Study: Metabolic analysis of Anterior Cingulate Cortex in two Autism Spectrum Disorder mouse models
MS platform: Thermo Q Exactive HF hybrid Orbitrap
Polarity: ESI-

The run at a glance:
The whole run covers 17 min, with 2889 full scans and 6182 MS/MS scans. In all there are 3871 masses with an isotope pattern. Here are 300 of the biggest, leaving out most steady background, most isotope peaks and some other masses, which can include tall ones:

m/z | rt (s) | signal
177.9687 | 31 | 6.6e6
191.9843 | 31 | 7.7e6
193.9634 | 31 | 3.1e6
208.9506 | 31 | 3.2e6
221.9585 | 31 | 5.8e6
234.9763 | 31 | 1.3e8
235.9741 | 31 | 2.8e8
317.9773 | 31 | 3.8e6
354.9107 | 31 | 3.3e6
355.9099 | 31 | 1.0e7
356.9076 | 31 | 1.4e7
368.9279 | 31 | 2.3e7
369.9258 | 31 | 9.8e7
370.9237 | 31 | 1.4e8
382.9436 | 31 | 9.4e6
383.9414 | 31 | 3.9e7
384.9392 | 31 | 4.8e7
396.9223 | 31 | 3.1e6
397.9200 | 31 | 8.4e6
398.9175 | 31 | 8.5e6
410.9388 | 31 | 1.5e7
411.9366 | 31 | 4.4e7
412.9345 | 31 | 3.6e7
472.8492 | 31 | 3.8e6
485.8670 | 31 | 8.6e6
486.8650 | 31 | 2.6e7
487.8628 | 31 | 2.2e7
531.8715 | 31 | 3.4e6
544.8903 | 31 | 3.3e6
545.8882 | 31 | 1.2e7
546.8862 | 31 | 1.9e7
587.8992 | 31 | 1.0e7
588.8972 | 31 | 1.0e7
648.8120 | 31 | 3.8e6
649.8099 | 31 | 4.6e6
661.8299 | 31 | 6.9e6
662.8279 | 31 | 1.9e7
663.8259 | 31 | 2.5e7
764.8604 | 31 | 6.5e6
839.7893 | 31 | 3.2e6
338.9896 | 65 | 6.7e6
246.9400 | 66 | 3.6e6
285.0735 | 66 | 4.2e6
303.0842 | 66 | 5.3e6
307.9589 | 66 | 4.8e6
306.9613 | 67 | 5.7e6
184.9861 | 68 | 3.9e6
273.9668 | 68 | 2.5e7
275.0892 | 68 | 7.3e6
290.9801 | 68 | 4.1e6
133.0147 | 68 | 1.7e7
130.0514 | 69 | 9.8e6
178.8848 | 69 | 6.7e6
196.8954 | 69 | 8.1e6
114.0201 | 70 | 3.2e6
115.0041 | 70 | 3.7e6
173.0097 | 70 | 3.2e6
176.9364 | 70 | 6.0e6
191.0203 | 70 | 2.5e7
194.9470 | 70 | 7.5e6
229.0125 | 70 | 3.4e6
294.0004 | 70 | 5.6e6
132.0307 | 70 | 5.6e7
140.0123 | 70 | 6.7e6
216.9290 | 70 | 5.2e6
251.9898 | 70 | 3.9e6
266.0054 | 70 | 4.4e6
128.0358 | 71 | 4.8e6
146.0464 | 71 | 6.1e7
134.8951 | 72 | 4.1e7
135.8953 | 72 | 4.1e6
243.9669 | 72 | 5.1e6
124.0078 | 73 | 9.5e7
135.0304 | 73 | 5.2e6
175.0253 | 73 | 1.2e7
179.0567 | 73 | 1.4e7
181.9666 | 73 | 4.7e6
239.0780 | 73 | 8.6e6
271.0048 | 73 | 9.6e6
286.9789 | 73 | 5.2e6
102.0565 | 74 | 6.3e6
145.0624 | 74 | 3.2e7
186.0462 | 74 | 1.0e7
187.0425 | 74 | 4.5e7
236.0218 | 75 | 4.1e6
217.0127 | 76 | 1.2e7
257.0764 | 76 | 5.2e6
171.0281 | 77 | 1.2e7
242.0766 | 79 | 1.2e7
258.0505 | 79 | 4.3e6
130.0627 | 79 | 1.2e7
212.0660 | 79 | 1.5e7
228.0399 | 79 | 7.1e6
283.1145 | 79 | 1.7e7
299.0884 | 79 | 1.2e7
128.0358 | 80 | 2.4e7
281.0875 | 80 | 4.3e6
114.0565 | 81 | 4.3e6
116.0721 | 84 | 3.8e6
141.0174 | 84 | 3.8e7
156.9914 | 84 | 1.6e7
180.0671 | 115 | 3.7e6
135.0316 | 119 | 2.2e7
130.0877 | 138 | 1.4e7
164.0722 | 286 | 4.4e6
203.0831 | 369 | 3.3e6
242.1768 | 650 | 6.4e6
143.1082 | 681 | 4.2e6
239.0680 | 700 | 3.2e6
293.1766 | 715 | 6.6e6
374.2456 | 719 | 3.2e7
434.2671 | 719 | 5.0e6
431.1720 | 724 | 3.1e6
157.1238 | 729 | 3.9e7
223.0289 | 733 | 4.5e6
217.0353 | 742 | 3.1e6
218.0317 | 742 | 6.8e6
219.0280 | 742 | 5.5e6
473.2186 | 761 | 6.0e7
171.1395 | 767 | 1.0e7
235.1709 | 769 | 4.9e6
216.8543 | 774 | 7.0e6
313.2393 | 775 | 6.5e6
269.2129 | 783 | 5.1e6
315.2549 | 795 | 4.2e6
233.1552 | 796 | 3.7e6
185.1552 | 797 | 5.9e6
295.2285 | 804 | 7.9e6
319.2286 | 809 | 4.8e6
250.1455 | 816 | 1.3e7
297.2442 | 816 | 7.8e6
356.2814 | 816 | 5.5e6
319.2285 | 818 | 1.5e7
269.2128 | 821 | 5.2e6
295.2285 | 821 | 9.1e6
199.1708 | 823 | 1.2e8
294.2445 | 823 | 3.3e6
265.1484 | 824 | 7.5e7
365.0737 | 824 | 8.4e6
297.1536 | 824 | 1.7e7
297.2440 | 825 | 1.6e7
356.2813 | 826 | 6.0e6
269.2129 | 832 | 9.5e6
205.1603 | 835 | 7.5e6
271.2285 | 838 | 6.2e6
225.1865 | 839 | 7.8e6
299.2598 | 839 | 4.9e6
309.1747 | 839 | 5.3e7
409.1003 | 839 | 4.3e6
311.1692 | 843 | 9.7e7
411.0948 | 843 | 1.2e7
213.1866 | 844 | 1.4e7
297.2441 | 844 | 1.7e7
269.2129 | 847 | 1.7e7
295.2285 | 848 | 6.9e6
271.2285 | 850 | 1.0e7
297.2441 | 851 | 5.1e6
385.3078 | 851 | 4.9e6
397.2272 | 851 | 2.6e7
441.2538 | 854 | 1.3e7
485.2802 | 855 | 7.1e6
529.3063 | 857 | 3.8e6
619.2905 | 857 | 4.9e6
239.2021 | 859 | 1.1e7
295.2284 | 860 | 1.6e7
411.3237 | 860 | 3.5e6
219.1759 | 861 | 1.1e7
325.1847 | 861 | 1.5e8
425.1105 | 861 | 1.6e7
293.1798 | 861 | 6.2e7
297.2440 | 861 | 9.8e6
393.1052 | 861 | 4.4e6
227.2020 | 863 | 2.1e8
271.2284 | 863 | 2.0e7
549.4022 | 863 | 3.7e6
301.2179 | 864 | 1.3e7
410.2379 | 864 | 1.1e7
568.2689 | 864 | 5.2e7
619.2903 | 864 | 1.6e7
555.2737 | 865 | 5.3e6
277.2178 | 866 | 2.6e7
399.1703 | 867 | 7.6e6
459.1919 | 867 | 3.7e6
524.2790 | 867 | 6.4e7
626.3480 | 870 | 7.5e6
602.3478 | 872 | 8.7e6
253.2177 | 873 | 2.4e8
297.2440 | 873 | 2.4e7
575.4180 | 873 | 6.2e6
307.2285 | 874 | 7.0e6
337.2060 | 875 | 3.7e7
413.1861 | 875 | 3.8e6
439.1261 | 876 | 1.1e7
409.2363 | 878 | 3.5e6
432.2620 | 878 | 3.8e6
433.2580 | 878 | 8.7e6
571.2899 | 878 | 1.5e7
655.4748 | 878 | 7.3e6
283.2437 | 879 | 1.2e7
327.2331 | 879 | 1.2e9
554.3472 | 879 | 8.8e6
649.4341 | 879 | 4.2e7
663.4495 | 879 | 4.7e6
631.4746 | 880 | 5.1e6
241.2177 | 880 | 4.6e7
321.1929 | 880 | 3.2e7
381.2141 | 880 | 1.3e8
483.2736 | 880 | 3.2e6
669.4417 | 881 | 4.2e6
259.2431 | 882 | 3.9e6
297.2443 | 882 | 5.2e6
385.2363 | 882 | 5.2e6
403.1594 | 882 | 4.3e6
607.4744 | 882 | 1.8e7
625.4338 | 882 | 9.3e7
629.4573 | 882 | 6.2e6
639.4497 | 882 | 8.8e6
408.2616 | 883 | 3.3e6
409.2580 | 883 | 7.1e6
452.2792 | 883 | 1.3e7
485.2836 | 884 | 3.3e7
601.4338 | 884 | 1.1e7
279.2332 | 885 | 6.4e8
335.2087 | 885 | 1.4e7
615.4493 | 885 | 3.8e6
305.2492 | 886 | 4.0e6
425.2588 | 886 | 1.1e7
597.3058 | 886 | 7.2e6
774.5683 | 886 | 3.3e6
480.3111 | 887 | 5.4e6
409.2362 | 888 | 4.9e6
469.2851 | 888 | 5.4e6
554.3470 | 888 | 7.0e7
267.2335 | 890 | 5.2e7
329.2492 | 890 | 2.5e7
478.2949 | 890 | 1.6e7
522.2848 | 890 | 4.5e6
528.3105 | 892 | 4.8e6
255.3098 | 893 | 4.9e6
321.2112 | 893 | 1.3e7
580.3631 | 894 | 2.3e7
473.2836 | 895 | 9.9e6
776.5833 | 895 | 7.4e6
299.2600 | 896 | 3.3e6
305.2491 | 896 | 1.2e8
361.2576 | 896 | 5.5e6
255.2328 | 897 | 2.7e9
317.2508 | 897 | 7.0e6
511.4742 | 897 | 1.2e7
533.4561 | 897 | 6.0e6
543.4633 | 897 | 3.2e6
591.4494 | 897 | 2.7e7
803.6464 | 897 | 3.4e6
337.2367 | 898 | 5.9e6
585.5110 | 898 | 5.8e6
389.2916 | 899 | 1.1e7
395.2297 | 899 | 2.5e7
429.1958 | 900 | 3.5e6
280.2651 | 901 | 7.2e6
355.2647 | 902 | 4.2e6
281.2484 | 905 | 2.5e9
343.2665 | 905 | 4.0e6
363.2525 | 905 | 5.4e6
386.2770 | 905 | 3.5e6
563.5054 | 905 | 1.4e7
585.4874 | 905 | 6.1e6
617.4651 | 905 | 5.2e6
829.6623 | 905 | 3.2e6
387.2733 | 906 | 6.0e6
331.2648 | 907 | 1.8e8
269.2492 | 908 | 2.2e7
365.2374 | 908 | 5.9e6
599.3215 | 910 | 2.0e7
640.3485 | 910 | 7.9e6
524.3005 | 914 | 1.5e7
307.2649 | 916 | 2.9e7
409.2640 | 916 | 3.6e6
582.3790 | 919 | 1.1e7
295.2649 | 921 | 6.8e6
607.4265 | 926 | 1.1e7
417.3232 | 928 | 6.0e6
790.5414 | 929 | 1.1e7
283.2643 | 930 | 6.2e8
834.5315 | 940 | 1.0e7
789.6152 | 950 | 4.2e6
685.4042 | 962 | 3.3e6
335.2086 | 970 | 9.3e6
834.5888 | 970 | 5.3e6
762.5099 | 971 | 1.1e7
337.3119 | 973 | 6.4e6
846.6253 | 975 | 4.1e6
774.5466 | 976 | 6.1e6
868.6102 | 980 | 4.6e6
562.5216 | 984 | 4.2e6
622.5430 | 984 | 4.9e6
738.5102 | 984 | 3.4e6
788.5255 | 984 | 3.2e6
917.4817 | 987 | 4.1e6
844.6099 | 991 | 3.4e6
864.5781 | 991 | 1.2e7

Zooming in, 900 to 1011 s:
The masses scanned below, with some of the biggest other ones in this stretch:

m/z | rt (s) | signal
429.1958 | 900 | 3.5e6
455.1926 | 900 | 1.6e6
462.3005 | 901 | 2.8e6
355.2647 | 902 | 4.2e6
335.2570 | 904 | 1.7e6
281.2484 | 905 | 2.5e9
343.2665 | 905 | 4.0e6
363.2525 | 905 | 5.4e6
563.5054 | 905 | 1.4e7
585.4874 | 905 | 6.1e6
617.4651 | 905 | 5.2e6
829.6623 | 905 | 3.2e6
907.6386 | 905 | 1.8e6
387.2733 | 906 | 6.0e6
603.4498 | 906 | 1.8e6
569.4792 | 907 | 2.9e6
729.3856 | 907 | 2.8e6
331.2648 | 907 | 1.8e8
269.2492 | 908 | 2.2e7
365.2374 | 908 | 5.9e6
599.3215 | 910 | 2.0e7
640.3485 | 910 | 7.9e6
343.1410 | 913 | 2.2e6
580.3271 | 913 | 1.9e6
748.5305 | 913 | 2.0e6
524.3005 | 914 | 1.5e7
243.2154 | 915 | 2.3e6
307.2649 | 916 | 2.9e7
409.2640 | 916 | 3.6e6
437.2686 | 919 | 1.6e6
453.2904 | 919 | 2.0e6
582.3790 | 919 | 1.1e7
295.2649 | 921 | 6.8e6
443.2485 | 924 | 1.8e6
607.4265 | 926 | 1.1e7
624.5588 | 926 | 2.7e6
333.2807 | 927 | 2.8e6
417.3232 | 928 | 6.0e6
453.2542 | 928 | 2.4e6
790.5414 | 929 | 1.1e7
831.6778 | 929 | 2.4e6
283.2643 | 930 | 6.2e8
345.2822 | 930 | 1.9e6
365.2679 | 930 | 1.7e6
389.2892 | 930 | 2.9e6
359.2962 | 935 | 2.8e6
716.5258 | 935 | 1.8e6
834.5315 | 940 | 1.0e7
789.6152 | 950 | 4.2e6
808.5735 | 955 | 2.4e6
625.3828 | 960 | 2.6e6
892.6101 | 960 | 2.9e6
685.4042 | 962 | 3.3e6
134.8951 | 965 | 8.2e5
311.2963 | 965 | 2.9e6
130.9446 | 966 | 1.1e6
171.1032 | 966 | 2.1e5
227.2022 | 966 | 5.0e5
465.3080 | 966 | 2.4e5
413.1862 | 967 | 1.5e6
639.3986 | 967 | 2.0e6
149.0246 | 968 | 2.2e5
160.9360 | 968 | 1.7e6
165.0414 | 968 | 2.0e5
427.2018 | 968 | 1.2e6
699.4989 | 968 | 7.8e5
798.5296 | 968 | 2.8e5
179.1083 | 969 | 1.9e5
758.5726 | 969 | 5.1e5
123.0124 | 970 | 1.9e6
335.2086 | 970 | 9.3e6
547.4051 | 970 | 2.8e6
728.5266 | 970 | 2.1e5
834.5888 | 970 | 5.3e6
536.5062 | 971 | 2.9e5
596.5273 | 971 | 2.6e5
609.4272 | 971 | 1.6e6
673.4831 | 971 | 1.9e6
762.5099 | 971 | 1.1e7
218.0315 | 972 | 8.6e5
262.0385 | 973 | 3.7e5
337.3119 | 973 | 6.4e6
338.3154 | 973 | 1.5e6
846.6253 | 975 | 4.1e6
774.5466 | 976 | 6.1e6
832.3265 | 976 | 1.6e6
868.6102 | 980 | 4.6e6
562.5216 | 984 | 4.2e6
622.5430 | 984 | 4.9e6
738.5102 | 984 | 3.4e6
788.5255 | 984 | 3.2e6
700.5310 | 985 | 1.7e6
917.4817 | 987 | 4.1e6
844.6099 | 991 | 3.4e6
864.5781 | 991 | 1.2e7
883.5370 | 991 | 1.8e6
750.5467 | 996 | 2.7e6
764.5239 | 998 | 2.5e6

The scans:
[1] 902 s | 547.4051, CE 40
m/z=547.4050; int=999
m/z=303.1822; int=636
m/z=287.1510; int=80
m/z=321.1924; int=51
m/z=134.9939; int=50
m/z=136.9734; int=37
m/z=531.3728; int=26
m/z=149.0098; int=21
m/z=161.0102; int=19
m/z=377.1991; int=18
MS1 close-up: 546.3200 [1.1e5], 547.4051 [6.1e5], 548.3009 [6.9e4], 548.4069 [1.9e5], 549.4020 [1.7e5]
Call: Candidate ion formulas, none certain: C30H59O6S-, score 0.35.

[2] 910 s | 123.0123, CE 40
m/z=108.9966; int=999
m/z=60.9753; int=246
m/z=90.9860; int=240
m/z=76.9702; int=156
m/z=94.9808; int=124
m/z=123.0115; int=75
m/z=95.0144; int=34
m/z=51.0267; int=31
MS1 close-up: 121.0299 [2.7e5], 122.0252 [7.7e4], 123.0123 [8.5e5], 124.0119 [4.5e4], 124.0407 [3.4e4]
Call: Best ion formula, uncertain: C3H7O3S-. Confidence 0.63.
Peak assignments: 123.0115 C3H7O3S- (precursor); 108.9966 C2H5O3S-; 94.9808 CH3O3S-; 90.9860 C2H3O2S-; 76.9702 CHO2S-; 60.9753 CHOS-

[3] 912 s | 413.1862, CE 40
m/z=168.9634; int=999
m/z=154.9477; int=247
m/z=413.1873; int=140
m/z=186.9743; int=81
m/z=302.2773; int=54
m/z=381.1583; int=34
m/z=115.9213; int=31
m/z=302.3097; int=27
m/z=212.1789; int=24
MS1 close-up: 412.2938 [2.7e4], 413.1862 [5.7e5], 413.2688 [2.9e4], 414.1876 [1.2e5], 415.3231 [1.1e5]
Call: Candidate ion formulas, none certain: C17H33O9S-, score 0.13.

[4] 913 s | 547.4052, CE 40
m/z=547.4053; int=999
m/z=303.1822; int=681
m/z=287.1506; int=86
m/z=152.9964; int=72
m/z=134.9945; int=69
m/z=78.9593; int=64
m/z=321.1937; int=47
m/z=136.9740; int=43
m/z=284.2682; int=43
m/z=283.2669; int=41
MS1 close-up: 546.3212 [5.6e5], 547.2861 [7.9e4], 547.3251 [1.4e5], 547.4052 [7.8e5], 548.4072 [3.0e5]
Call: Candidate ion formulas, none certain: C30H59O6S-, score 0.35.

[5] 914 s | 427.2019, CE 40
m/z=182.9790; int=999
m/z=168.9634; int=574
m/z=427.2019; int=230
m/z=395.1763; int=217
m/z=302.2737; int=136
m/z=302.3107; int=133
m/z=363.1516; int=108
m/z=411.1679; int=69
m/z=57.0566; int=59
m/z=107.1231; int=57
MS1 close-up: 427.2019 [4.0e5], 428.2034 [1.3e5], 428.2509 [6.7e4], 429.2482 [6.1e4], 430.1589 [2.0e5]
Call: Candidate ion formulas, none certain: C18H35O9S-, score 0.15. Precursor loses CH4O to 395.1763.

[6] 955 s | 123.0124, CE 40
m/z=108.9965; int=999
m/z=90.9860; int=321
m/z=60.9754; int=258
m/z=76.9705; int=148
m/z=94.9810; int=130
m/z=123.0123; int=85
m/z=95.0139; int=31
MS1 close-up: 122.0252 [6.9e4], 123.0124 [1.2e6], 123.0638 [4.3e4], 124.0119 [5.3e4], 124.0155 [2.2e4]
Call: Best ion formula, uncertain: C3H7O3S-. Confidence 0.63.
Peak assignments: 123.0123 C3H7O3S- (precursor); 108.9965 C2H5O3S-; 94.9810 CH3O3S-; 90.9860 C2H3O2S-; 76.9705 CHO2S-; 60.9754 CHOS-

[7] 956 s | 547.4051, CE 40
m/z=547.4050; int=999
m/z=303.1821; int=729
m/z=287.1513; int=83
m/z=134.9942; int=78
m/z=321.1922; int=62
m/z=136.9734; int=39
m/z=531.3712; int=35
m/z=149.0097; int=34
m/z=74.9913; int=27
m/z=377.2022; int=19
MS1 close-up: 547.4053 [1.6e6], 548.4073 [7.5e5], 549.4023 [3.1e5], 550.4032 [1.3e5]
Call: Precursor ion composition C30H59O6S-; no structure assigned.
Peak assignments: 547.4050 C30H59O6S- (precursor); 303.1821 C15H27O6-; 287.1513 C14H23O6-; 149.0097 C4H5O6-; 134.9942 C3H3O6-

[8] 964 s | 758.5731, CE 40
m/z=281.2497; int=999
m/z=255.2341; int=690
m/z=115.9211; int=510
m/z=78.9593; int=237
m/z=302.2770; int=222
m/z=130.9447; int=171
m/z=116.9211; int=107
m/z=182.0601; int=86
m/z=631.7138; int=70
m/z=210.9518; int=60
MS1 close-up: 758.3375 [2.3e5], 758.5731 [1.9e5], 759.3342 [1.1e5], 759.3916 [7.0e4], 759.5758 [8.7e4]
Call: Ion C42H81NO8P-, likely [M-H]- of C42H82NO8P; structure open. Confidence 0.96. Class: Glycerophospholipids.
Peak assignments: 281.2497 C18H33O2-; 255.2341 C16H31O2-; 182.0601 C5H13NO4P-; 78.9593 O3P-

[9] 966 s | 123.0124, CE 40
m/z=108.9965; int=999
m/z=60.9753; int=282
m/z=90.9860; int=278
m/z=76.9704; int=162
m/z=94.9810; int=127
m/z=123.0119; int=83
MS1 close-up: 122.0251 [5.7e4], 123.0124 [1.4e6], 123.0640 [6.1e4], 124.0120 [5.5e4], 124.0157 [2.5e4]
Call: Best ion formula, uncertain: C3H7O3S-. Confidence 0.63.
Peak assignments: 123.0119 C3H7O3S- (precursor); 108.9965 C2H5O3S-; 94.9810 CH3O3S-; 90.9860 C2H3O2S-; 76.9704 CHO2S-; 60.9753 CHOS-

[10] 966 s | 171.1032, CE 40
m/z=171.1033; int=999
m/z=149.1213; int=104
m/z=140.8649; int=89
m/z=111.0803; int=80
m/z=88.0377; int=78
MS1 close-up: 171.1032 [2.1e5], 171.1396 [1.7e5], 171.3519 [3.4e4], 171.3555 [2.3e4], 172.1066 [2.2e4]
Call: Best ion formula, uncertain: C9H15O3-. The spectrum may be mixed.

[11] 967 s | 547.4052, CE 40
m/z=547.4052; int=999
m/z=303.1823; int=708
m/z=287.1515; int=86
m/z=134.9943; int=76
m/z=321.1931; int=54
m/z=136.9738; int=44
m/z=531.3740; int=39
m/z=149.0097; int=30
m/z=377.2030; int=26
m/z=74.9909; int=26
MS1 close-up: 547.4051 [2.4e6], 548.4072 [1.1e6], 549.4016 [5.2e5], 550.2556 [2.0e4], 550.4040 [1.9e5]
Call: The ion is best explained as C30H59O6S-.
Peak assignments: 547.4052 C30H59O6S- (precursor); 531.3740 C29H55O6S-; 303.1823 C15H27O6-; 287.1515 C14H23O6-; 149.0097 C4H5O6-; 134.9943 C3H3O6-

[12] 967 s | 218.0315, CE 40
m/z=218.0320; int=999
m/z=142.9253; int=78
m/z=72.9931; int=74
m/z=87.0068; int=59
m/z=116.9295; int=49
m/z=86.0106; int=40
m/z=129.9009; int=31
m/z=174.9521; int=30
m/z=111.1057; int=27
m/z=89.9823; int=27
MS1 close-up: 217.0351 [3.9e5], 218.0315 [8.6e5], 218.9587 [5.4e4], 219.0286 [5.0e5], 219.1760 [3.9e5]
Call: Reads as inorganic or metal-containing ion. This scan alone may not settle the call. Confidence 0.78.

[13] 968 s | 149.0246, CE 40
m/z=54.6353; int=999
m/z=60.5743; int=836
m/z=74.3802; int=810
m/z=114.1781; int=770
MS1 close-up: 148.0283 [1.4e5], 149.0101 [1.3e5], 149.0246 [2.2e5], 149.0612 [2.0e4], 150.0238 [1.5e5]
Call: Best ion formula, uncertain: C8H5O3-. This scan alone may not settle the call.

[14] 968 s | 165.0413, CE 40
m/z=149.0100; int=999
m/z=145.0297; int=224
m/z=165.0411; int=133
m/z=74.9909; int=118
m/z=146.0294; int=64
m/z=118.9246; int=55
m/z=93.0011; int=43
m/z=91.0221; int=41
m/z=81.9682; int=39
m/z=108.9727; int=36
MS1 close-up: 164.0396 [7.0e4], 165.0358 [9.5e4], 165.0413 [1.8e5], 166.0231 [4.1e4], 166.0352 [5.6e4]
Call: Candidate ion formulas, none certain: C6H13OS2-, score 0.47.

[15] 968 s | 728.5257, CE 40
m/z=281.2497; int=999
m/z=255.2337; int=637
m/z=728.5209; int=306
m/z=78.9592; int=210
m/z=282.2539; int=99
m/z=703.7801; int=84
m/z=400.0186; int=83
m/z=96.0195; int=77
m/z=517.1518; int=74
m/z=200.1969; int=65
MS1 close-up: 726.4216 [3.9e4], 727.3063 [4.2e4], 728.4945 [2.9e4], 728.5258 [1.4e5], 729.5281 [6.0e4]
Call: Ion C40H75NO8P-, likely [M-H]- of C40H76NO8P; structure open. Confidence 0.70.
Structure candidates for C40H76NO8P [M-H]-, most likely first: 11% PE-NMe(18:2(9Z,12Z)/16:0), CCCCCC=CCC=CCCCCCCCC(=O)OCC(COP(=O)(O)OCCNC)OC(=O)CCCCCCCCCCCCCCC; 9% PE-NMe(16:0/18:2(9Z,12Z)), CCCCCC=CCC=CCCCCCCCC(=O)OC(COC(=O)CCCCCCCCCCCCCCC)COP(=O)(O)OCCNC; 80% none of these
Peak assignments: 728.5209 C40H75NO8P- (precursor); 281.2497 C18H33O2-; 255.2337 C16H31O2-; 78.9592 O3P-

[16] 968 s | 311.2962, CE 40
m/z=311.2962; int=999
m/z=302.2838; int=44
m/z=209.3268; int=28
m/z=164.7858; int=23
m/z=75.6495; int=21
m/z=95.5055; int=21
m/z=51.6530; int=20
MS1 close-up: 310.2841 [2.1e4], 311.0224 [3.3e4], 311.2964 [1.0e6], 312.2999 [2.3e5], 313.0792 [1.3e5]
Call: Best ion formula, uncertain: C20H39O2-. This scan alone may not settle the call.

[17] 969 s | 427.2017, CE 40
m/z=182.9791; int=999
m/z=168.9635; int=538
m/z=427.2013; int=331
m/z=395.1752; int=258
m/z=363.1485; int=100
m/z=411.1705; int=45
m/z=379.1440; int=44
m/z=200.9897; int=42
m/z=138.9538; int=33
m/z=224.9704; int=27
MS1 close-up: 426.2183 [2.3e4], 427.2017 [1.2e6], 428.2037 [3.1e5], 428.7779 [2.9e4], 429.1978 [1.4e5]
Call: Candidate ion formulas, none certain: C18H35O9S-, score 0.35. Precursor loses CH4O to 395.1752.

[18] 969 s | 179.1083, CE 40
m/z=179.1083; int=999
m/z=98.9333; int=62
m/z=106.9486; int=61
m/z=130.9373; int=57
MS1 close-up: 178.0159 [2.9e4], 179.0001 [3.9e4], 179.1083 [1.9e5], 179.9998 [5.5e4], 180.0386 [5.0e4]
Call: Best ion formula, uncertain: C11H15O2-.

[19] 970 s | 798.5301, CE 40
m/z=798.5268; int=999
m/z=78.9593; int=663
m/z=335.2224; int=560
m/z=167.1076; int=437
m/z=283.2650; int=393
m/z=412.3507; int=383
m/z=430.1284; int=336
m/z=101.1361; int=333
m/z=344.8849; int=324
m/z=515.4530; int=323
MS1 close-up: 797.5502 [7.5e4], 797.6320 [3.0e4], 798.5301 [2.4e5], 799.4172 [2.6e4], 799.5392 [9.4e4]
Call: Best ion formula, uncertain: C43H77NO10P-. Another ion of the same compound would help confirm this.

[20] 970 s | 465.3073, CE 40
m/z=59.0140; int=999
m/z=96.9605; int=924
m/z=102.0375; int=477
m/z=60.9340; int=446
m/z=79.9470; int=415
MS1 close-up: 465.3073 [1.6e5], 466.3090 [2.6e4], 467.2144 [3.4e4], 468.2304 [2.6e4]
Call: Best ion formula, uncertain: C27H45O4S-. Confidence 0.88. Class: Steroids and steroid derivatives. This scan alone may not settle the call.
Peak assignments: 96.9605 HO4S-; 59.0140 C2H3O2-

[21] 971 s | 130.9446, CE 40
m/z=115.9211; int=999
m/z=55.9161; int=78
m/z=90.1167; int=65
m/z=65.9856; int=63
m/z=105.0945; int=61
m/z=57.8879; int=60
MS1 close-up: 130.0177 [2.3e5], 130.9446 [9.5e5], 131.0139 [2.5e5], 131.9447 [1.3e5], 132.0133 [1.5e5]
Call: Reads as inorganic or metal-containing ion. Confidence 0.65.

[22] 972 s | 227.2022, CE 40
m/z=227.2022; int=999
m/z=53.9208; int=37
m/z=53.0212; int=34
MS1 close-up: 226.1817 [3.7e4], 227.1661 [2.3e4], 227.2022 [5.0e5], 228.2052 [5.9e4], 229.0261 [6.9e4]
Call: Best ion formula, uncertain: C14H27O2-. This scan alone may not settle the call.

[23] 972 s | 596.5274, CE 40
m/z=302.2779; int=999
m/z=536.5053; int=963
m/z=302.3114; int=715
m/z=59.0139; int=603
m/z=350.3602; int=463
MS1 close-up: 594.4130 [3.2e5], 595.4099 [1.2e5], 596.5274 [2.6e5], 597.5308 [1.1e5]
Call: Composition C36H70NO5-; not identified further. Some main peaks are unassigned, so the spectrum may be mixed.

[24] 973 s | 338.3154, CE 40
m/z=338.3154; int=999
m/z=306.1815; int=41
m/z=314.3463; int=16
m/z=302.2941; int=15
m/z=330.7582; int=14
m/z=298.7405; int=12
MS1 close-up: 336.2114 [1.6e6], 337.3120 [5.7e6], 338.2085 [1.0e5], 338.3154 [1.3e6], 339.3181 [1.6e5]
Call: Best ion formula, uncertain: C22H41O2-. The selected precursor is its M+1 isotope peak.

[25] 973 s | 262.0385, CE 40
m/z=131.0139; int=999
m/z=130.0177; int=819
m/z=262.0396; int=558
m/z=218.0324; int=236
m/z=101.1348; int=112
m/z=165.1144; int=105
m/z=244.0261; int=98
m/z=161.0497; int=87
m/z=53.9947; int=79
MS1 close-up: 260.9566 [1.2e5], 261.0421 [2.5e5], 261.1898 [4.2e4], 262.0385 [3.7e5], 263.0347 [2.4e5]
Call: Reads as metal adduct ion. Confidence 0.60.

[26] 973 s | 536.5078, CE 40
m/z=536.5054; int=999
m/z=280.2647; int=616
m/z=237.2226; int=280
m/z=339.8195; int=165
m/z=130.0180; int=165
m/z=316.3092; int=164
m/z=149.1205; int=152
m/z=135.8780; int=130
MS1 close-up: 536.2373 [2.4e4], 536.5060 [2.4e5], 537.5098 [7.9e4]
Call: Appears at about the same time as scan 23, which has this ion among its fragments, so it may be a piece formed before the scan. From this scan alone: Ion C34H66NO3-, likely [M-H]- of C34H67NO3; structure open. This scan alone may not settle the call. Confidence 0.82.
Peak assignments: 536.5054 C34H66NO3- (precursor); 280.2647 C18H34NO-; 237.2226 C16H29O-; 149.1205 C10H15N-•

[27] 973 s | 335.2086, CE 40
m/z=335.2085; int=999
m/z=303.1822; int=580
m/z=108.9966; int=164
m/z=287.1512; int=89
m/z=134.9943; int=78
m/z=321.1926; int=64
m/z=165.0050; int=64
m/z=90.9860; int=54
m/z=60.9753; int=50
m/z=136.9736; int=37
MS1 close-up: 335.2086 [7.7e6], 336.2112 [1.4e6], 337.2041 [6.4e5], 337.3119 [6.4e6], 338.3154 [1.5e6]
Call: Candidate ion formulas, none certain: C16H31O7-, score 0.87. If right, neutral C16H32O7, [M-H]-. Assuming C16H31O7-: fragment formulas: 321.1926 C15H29O7-, 303.1822 C15H27O6-, 287.1512 C14H23O6-, 165.0050 C4H5O7-, 134.9943 C3H3O6-. Precursor loses CH4O to 303.1822.

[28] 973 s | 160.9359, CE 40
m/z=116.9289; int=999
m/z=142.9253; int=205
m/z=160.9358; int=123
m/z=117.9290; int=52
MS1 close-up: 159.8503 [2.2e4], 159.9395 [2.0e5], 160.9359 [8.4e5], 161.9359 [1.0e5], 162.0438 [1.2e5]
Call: Reads as inorganic or metal-containing ion. Confidence 0.80.

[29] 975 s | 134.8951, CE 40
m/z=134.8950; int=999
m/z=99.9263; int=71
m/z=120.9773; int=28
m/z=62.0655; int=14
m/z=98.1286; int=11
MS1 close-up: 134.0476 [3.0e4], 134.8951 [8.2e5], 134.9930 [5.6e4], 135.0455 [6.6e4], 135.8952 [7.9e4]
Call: Reads as inorganic or metal-containing ion. Confidence 0.65.

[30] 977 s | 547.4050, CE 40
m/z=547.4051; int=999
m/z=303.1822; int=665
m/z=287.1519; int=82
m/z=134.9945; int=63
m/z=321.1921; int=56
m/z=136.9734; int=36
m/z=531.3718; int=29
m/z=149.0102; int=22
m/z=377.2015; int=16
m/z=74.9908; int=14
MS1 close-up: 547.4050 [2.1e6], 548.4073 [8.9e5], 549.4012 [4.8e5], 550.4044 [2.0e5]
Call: Candidate ion formulas, none certain: C30H59O6S-, score 0.28.

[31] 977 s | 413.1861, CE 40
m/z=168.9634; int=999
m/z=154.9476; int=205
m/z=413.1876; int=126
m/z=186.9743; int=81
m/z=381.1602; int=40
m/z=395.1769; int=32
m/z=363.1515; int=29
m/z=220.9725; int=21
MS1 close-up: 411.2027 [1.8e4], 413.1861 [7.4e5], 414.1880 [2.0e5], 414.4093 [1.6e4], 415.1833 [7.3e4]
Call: Candidate ion formulas, none certain: C17H33O9S-, score 0.37.

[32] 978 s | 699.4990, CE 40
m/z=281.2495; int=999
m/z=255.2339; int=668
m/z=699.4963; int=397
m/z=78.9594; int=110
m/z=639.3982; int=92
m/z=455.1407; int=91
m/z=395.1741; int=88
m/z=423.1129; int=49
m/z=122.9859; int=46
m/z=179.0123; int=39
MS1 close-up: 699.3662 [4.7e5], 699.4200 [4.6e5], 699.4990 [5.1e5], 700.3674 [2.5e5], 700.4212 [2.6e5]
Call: Ion C39H72O8P-, likely [M-H]- of C39H73O8P; structure open. Confidence 0.93. Class: Glycerophospholipids.
Peak assignments: 699.4963 C39H72O8P- (precursor); 281.2495 C18H33O2-; 255.2339 C16H31O2-; 122.9859 C2H4O4P-; 78.9594 O3P-

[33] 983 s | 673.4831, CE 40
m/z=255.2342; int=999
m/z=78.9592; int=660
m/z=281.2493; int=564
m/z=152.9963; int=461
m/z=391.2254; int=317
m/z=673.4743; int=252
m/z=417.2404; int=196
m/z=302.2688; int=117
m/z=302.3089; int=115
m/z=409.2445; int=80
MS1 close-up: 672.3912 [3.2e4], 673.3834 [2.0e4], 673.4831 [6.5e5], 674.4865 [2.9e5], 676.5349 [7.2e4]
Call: Level 3: PA 16:0_18:1 | C37H71O8P | [M-H]-.
Peak assignments: 391.2254 C19H36O6P-; 281.2493 C18H33O2-; 255.2342 C16H31O2-; 152.9963 C3H6O5P-; 78.9592 O3P-

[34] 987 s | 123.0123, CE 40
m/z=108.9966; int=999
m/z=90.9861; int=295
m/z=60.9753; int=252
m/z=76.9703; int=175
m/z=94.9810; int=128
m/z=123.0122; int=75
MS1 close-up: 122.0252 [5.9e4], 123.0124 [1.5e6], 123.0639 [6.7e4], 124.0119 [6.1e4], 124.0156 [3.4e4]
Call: Best ion formula, uncertain: C3H7O3S-. Confidence 0.63.
Peak assignments: 123.0122 C3H7O3S- (precursor); 108.9966 C2H5O3S-; 94.9810 CH3O3S-; 90.9861 C2H3O2S-; 76.9703 CHO2S-; 60.9753 CHOS-

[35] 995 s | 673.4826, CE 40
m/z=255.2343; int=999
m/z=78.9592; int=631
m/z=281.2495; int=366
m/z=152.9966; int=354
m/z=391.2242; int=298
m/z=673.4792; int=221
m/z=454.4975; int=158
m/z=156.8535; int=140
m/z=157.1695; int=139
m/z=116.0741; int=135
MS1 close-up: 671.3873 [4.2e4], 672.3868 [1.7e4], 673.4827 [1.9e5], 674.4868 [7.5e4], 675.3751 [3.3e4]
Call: The fragments point to phosphatidic acid: PA 16:0_18:1, C37H71O8P, [M-H]-. Chain lengths come from the fragments; sn-positions and double-bond positions are open.
Peak assignments: 673.4792 C37H70O8P- (precursor); 281.2495 C18H33O2-; 255.2343 C16H31O2-; 152.9966 C3H6O5P-; 78.9592 O3P-

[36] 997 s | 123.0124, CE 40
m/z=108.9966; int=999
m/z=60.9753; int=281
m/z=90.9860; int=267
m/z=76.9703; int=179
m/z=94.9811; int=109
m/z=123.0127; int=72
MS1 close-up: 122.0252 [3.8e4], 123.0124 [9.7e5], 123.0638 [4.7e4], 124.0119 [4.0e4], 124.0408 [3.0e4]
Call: Best ion formula, uncertain: C3H7O3S-. Confidence 0.63.
Peak assignments: 123.0127 C3H7O3S- (precursor); 108.9966 C2H5O3S-; 94.9811 CH3O3S-; 90.9860 C2H3O2S-; 76.9703 CHO2S-; 60.9753 CHOS-

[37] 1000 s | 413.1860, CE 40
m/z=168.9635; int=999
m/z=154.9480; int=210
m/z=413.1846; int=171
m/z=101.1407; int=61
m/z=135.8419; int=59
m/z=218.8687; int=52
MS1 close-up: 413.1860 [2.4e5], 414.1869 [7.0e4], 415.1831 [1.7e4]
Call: Candidate ion formulas, none certain: C17H33O9S-, score 0.08.

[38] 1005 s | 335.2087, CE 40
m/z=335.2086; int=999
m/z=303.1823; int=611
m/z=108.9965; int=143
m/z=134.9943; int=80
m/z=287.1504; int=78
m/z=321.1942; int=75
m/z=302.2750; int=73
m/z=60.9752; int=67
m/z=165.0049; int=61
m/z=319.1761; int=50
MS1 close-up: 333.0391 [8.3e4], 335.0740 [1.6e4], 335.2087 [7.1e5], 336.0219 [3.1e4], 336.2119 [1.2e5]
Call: Candidate ion formulas, none certain: C16H31O7-, score 0.86. If right, neutral C16H32O7, [M-H]-. Assuming C16H31O7-: assigned product ions: 319.1761 C15H27O7-, 303.1823 C15H27O6-, 287.1504 C14H23O6-, 165.0049 C4H5O7-, 134.9943 C3H3O6-. Precursor loses CH4O to 303.1823.

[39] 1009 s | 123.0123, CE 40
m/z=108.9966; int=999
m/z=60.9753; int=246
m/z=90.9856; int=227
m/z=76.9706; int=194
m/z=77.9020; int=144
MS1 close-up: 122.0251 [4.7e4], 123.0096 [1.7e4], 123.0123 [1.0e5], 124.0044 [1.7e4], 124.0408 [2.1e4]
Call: Best ion formula, uncertain: C3H7O3S-. Confidence 0.63.
Peak assignments: 108.9966 C2H5O3S-; 90.9856 C2H3O2S-; 76.9706 CHO2S-; 60.9753 CHOS-

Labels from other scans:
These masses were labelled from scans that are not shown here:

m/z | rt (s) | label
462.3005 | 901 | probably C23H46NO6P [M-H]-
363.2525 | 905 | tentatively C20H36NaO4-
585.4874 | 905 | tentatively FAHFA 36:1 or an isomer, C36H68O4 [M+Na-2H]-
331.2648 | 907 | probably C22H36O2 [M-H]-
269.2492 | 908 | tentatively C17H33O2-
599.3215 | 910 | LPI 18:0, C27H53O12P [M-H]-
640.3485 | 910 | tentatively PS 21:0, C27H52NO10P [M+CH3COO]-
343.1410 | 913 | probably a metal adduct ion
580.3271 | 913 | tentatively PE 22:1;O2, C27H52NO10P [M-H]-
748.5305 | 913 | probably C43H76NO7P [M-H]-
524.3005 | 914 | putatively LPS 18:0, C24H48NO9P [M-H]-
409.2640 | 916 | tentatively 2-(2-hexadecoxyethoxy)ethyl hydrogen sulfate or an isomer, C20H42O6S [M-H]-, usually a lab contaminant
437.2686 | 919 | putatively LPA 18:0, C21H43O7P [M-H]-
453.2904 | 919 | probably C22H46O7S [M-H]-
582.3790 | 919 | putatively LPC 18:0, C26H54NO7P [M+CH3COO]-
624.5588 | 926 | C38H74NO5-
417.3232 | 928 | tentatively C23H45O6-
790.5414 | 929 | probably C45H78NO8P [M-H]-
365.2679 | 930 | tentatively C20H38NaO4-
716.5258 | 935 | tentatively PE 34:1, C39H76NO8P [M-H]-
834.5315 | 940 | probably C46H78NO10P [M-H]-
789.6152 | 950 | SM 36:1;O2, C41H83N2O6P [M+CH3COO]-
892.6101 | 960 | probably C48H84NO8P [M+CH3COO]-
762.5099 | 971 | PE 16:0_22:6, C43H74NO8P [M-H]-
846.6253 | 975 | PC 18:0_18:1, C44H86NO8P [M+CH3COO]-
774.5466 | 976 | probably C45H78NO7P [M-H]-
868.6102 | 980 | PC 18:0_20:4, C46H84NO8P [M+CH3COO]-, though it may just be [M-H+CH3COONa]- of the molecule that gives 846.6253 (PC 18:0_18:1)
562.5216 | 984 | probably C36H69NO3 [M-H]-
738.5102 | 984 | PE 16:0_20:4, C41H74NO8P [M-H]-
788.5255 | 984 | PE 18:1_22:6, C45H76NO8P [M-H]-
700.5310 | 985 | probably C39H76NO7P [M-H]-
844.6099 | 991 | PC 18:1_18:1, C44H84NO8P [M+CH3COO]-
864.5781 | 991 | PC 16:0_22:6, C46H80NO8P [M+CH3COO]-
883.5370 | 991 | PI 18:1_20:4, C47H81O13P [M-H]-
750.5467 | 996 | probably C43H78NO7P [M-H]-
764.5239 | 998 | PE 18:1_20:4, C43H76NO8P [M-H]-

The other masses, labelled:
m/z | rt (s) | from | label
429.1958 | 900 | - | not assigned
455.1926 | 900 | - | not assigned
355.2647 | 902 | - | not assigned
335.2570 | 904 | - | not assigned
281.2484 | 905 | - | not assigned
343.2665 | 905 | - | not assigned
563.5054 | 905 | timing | probably [M-H]- of the molecule that gives 585.4874 (tentatively FAHFA 36:1 or an isomer)
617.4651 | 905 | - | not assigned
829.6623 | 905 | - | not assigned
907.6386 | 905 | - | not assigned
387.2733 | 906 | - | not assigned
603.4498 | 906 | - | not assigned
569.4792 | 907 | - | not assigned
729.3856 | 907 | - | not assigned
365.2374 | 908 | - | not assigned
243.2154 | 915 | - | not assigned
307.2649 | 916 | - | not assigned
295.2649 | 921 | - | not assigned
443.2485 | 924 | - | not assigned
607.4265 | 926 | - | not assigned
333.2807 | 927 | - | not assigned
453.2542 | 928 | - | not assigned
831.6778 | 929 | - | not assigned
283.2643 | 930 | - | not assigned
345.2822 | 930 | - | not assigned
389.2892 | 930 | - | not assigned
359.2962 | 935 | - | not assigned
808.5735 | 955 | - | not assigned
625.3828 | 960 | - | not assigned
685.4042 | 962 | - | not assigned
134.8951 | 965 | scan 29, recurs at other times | probably an inorganic or metal-containing ion (perhaps background, or a peak's tail)
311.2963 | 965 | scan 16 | tentatively C20H39O2-
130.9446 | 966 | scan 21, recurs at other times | probably an inorganic or metal-containing ion (perhaps background, or a peak's tail)
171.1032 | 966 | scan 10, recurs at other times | tentatively C9H15O3- (the spectrum may be mixed) (perhaps background, or a peak's tail)
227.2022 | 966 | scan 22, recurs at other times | tentatively C14H27O2- (perhaps background, or a peak's tail)
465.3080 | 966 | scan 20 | tentatively C27H45O4S-
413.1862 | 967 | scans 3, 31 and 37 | not assigned
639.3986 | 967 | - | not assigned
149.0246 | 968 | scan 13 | tentatively C8H5O3-
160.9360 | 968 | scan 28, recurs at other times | probably an inorganic or metal-containing ion (perhaps background, or a peak's tail)
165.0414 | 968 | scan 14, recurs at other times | not assigned (perhaps background, or a peak's tail)
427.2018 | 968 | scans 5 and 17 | not assigned
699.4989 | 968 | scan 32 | probably C39H73O8P [M-H]-
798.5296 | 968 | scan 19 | tentatively C43H77NO10P-
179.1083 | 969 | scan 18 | tentatively C11H15O2-
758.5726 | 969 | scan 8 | probably C42H82NO8P [M-H]-
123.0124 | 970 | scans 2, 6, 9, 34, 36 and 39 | tentatively C3H7O3S-
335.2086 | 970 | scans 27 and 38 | not assigned
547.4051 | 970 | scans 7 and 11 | C30H59O6S-
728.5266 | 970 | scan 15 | probably C40H76NO8P [M-H]-
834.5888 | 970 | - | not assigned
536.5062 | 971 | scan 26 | probably C34H67NO3 [M-H]-
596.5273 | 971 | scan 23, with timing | probably [M+CH3COO]- of the molecule that gives 536.5062 (C34H67NO3)
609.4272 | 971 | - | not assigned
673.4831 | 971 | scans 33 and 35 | PA 16:0_18:1, C37H71O8P [M-H]-
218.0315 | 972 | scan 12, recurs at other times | probably an inorganic or metal-containing ion (perhaps background, or a peak's tail)
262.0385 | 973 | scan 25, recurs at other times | probably a metal adduct ion (perhaps background, or a peak's tail)
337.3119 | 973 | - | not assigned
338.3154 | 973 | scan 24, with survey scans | probably an isotope peak of 337.3119
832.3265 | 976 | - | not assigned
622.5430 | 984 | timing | probably [M+CH3COO]- of the molecule that gives 562.5216 (C36H69NO3)
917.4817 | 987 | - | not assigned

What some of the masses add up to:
- At 905 s, 2 masses probably come from one molecule, tentatively FAHFA 36:1 or an isomer (C36H68O4): 585.4874 [M+Na-2H]- and 563.5054 [M-H]-.
- At 971 s, 2 masses probably come from one molecule, C34H67NO3: 536.5062 [M-H]- and 596.5273 [M+CH3COO]-.
- At 984 s, 2 masses probably come from one molecule, C36H69NO3: 562.5216 [M-H]- and 622.5430 [M+CH3COO]-.